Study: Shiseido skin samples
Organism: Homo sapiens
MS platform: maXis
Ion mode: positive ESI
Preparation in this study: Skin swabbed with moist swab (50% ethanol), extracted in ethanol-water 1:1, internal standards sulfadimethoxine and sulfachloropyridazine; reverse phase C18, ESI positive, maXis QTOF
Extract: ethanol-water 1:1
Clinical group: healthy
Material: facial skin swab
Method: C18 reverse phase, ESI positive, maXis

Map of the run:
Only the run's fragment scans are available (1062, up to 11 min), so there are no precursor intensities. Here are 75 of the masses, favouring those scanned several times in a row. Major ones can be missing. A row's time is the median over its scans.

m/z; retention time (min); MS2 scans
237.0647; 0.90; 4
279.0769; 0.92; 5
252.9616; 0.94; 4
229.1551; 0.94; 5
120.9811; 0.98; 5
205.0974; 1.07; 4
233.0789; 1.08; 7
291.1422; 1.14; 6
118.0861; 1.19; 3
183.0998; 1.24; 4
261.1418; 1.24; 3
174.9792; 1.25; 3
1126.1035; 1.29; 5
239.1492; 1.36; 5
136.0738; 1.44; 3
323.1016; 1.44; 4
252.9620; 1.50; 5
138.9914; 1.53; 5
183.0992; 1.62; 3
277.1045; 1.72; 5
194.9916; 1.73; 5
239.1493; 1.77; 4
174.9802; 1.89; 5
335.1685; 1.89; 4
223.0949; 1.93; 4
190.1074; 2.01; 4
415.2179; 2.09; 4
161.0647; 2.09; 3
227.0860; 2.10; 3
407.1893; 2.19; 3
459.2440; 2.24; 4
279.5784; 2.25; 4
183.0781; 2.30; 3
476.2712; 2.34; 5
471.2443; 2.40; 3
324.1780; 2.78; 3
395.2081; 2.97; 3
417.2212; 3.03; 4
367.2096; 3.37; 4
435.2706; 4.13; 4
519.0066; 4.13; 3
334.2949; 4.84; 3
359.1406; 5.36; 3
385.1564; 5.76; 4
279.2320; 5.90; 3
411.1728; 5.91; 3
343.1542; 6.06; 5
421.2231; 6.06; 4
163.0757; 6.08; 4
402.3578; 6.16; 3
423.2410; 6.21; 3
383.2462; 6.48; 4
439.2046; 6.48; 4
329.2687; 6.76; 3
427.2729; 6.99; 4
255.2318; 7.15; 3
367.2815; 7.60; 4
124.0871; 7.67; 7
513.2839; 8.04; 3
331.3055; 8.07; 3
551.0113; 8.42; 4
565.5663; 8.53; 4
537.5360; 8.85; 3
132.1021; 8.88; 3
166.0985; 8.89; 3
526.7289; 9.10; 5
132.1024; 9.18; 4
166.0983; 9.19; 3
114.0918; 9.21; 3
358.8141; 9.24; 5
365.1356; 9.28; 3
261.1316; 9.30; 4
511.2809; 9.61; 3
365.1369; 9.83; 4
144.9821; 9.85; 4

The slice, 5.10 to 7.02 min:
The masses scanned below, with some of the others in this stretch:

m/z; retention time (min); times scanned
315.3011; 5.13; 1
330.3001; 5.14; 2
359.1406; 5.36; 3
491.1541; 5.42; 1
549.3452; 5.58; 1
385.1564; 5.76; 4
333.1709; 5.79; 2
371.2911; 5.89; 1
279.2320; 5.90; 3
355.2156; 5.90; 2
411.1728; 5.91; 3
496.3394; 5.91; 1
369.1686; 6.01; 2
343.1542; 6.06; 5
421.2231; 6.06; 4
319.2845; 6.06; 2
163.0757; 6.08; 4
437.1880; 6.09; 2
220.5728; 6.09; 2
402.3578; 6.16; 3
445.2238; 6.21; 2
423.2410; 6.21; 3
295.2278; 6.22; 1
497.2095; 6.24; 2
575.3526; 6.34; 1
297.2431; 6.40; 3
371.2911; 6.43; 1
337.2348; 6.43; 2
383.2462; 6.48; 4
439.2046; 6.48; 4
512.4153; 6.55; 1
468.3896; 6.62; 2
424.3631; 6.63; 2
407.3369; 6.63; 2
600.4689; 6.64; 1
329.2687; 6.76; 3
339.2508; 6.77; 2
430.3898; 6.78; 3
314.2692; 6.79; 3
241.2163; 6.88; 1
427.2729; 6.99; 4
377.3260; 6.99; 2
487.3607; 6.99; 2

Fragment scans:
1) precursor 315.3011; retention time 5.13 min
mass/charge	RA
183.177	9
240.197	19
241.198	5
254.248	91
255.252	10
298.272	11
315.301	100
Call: Ion C18H39N2O2+, likely [M+H]+ of C18H38N2O2; structure open. Estimated probability 0.94.

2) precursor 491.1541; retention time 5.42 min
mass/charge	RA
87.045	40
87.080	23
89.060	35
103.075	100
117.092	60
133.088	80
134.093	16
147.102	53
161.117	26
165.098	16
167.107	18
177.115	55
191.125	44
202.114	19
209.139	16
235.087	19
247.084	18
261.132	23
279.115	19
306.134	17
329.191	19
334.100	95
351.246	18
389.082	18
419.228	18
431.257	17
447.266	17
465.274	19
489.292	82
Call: Low-mass fragments fit 89.060 C4H9O2+, 87.045 C4H7O2+. Commonly read as 89.060 (polyethylene glycol unit), though other structures fit. Formula: undetermined. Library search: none.

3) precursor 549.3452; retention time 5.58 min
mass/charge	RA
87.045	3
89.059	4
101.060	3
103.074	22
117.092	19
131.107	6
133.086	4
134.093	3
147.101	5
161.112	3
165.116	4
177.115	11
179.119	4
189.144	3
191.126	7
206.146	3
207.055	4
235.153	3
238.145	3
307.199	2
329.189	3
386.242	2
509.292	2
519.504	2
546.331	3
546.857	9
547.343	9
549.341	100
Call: Low-mass fragments fit 89.059 C4H9O2+, 87.045 C4H7O2+. Commonly read as 89.059 (polyethylene glycol unit), though other structures fit. Formula: undetermined. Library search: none.

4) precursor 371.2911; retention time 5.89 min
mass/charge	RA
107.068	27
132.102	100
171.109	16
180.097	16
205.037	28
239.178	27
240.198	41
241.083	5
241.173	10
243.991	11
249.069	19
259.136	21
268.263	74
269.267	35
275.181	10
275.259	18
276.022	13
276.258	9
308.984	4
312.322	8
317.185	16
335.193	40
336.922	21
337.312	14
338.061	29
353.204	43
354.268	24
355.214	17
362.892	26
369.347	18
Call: Ion formula probably C20H39N2O4+.

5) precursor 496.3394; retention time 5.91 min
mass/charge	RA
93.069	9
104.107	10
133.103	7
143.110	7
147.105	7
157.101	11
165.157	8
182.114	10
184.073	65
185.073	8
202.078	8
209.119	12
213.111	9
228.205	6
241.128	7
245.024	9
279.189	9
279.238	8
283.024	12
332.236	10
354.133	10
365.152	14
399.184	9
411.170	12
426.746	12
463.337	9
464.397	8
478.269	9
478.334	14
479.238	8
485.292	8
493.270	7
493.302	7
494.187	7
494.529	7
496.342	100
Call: lysophosphatidylcholine; LPC 16:0; C24H50NO7P; [M+H]+. The spectrum gives chain length, not branching or attachment site.

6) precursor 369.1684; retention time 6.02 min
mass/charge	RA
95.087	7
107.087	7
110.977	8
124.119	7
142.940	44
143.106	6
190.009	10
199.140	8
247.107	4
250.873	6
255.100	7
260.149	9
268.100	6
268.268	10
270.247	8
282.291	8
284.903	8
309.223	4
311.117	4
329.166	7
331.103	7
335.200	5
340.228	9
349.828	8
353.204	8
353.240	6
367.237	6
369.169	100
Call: Low-mass fragments fit 107.087 C8H11+, 95.087 C7H11+. Formula: undetermined. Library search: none.

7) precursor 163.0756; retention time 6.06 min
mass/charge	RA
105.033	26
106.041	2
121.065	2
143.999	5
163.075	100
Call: Composition C10H11O2+; not identified further. May be an in-source fragment. Estimated probability 1.00.

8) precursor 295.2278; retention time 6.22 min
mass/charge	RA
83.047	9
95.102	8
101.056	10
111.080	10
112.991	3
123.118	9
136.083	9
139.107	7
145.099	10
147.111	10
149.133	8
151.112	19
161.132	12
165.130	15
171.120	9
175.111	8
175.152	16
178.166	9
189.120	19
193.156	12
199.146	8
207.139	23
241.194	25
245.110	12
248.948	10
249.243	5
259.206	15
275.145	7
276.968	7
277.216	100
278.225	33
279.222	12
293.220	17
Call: Composition C18H31O3+; not identified further. Estimated probability 0.99.
Possible structures for C18H30O3 [M+H]+ (probability): 8-(5-hexylfuran-2-yl)octanoic acid, CCCCCCc1ccc(CCCCCCCC(=O)O)o1 (21%); OPC-8, CCC=CCC1C(=O)CCC1CCCCCCCC(=O)O (7%); none of these (72%)

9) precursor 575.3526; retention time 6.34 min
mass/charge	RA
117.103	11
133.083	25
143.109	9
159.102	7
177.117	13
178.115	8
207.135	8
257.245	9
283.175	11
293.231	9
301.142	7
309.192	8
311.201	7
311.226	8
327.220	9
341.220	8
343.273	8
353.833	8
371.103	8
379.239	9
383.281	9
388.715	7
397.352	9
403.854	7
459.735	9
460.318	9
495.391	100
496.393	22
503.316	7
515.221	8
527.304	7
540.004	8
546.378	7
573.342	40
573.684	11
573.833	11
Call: Ion formula probably C26H55O11S+. Another ion of the same compound would help confirm this.

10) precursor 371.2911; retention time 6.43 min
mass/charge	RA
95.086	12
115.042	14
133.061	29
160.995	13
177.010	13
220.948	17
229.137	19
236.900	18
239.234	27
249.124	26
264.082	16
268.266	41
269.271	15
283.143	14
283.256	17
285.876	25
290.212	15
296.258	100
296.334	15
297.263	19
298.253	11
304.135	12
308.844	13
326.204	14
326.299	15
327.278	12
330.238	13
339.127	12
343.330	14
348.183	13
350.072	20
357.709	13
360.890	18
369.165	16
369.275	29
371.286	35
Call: Precursor loses C2H5NO2 to 296.258. Ion formula probably C20H39N2O4+.

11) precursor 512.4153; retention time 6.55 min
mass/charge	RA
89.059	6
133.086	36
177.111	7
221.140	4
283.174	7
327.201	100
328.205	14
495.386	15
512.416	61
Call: Ion C26H58NO8+, likely [M+NH4]+ of C26H54O8; structure open. Estimated probability 0.94.
Possible structures for C26H54O8 [M+NH4]+ (probability): Dodecylheptaglycol, CCCCCCCCCCCCOCCOCCOCCOCCOCCOCCOCCO (18%); CCCCCCCCCCC(C)OCCOCCOCCOCCOCCOCCOCCO (in silico) (7%); CCCCCCCC(CCCC)OCCOCCOCCOCCOCCOCCOCCO (6%); none of these (69%)

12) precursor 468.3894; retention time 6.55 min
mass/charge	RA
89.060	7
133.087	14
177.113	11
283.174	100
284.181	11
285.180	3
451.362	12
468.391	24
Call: Ion C24H54NO7+, likely [M+NH4]+ of C24H50O7; structure open. Estimated probability 0.97. Likely class: Organooxygen compounds.
Possible structures for C24H50O7 [M+NH4]+ (probability): Hexaethylene glycol monododecyl ether, CCCCCCCCCCCCOCCOCCOCCOCCOCCOCCO (45%); CCCCCCCCCCC(C)OCCOCCOCCOCCOCCOCCO (in silico) (4%); CCCCCCCC(CCCC)OCCOCCOCCOCCOCCOCCO (3%); none of these (48%)

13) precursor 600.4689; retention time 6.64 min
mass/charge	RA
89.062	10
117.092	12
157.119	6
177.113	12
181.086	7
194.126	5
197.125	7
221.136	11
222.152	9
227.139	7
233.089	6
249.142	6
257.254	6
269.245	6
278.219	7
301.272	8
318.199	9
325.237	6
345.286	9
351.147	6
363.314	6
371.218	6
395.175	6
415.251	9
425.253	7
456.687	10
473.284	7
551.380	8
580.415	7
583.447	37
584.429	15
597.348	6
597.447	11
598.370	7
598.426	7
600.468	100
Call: Precursor loses NH3 to 583.447. Ion formula probably C30H66NO10+. This scan alone may not settle the call.

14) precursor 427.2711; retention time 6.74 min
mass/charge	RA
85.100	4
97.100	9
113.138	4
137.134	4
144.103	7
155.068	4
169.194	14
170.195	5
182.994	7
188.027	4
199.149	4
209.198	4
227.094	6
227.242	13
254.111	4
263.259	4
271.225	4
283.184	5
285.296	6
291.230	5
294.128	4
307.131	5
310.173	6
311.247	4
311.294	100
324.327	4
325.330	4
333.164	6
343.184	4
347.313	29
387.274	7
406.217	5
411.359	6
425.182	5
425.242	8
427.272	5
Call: Precursor loses SO3 to 347.313. Ion formula probably C20H43O7S+. This scan alone may not settle the call. Some main peaks are unassigned, so the spectrum may be mixed.

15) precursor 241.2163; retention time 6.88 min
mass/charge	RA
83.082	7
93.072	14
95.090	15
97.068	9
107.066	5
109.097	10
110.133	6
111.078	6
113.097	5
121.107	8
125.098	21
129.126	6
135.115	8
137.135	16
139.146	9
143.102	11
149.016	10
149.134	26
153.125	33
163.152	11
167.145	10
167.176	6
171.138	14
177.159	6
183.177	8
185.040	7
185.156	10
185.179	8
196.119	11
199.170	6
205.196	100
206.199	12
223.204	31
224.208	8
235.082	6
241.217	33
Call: Composition C15H29O2+; not identified further. Estimated probability 0.98.

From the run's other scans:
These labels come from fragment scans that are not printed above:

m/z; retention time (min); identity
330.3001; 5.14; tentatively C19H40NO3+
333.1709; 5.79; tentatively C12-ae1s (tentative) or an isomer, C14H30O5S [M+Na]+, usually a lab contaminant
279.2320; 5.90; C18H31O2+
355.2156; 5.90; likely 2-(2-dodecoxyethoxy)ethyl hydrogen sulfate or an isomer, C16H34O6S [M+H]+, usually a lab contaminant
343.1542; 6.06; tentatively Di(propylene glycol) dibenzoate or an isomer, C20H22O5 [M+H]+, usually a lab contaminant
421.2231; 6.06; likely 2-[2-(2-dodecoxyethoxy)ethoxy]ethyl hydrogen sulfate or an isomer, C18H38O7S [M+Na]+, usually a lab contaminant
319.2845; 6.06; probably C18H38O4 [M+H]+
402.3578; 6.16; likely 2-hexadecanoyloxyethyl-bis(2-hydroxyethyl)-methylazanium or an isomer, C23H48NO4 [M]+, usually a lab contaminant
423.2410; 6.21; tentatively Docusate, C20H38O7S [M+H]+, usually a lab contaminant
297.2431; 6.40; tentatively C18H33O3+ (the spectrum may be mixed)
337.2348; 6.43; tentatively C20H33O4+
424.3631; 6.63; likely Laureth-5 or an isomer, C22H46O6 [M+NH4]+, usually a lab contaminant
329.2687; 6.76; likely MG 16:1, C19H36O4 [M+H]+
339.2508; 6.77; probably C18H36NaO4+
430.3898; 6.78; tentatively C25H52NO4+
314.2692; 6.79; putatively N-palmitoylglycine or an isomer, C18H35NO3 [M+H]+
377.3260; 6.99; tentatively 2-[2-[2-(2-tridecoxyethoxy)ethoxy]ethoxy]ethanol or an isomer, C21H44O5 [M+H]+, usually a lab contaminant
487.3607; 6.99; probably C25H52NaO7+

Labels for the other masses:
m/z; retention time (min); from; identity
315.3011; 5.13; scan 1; probably C18H38N2O2 [M+H]+
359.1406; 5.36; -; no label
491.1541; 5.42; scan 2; no label
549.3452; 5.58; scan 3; no label
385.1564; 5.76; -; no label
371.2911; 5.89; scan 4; tentatively C20H39N2O4+
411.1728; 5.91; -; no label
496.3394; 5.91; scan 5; LPC 16:0, C24H50NO7P [M+H]+
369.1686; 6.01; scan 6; no label
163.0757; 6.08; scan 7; C10H11O2+
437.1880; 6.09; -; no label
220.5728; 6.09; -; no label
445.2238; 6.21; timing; probably [M+Na]+ of the molecule that gives 423.2410 (tentatively Docusate), usually a lab contaminant
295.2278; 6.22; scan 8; C18H31O3+
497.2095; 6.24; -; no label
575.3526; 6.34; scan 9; tentatively C26H55O11S+
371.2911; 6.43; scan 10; tentatively C20H39N2O4+
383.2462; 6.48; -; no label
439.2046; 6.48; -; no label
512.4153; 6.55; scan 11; probably C26H54O8 [M+NH4]+, in a PEG-type series, so probably a contaminant
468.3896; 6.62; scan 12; probably C24H50O7 [M+NH4]+, in a PEG-type series, so probably a contaminant
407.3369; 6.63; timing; probably [M+H]+ of the molecule that gives 424.3631 (likely Laureth-5 or an isomer), usually a lab contaminant
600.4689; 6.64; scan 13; tentatively C30H66NO10+, in a PEG-type series, so probably a contaminant
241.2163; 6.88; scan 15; C15H29O2+
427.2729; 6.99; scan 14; tentatively C20H43O7S+ (the spectrum may be mixed)

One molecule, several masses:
- At 6.21 min, 2 masses probably come from one molecule, tentatively Docusate (C20H38O7S), usually a lab contaminant: 423.2410 [M+H]+ and 445.2238 [M+Na]+.
- At 6.63 min, 2 masses probably come from one molecule, likely Laureth-5 or an isomer (C22H46O6), usually a lab contaminant: 424.3631 [M+NH4]+ and 407.3369 [M+H]+.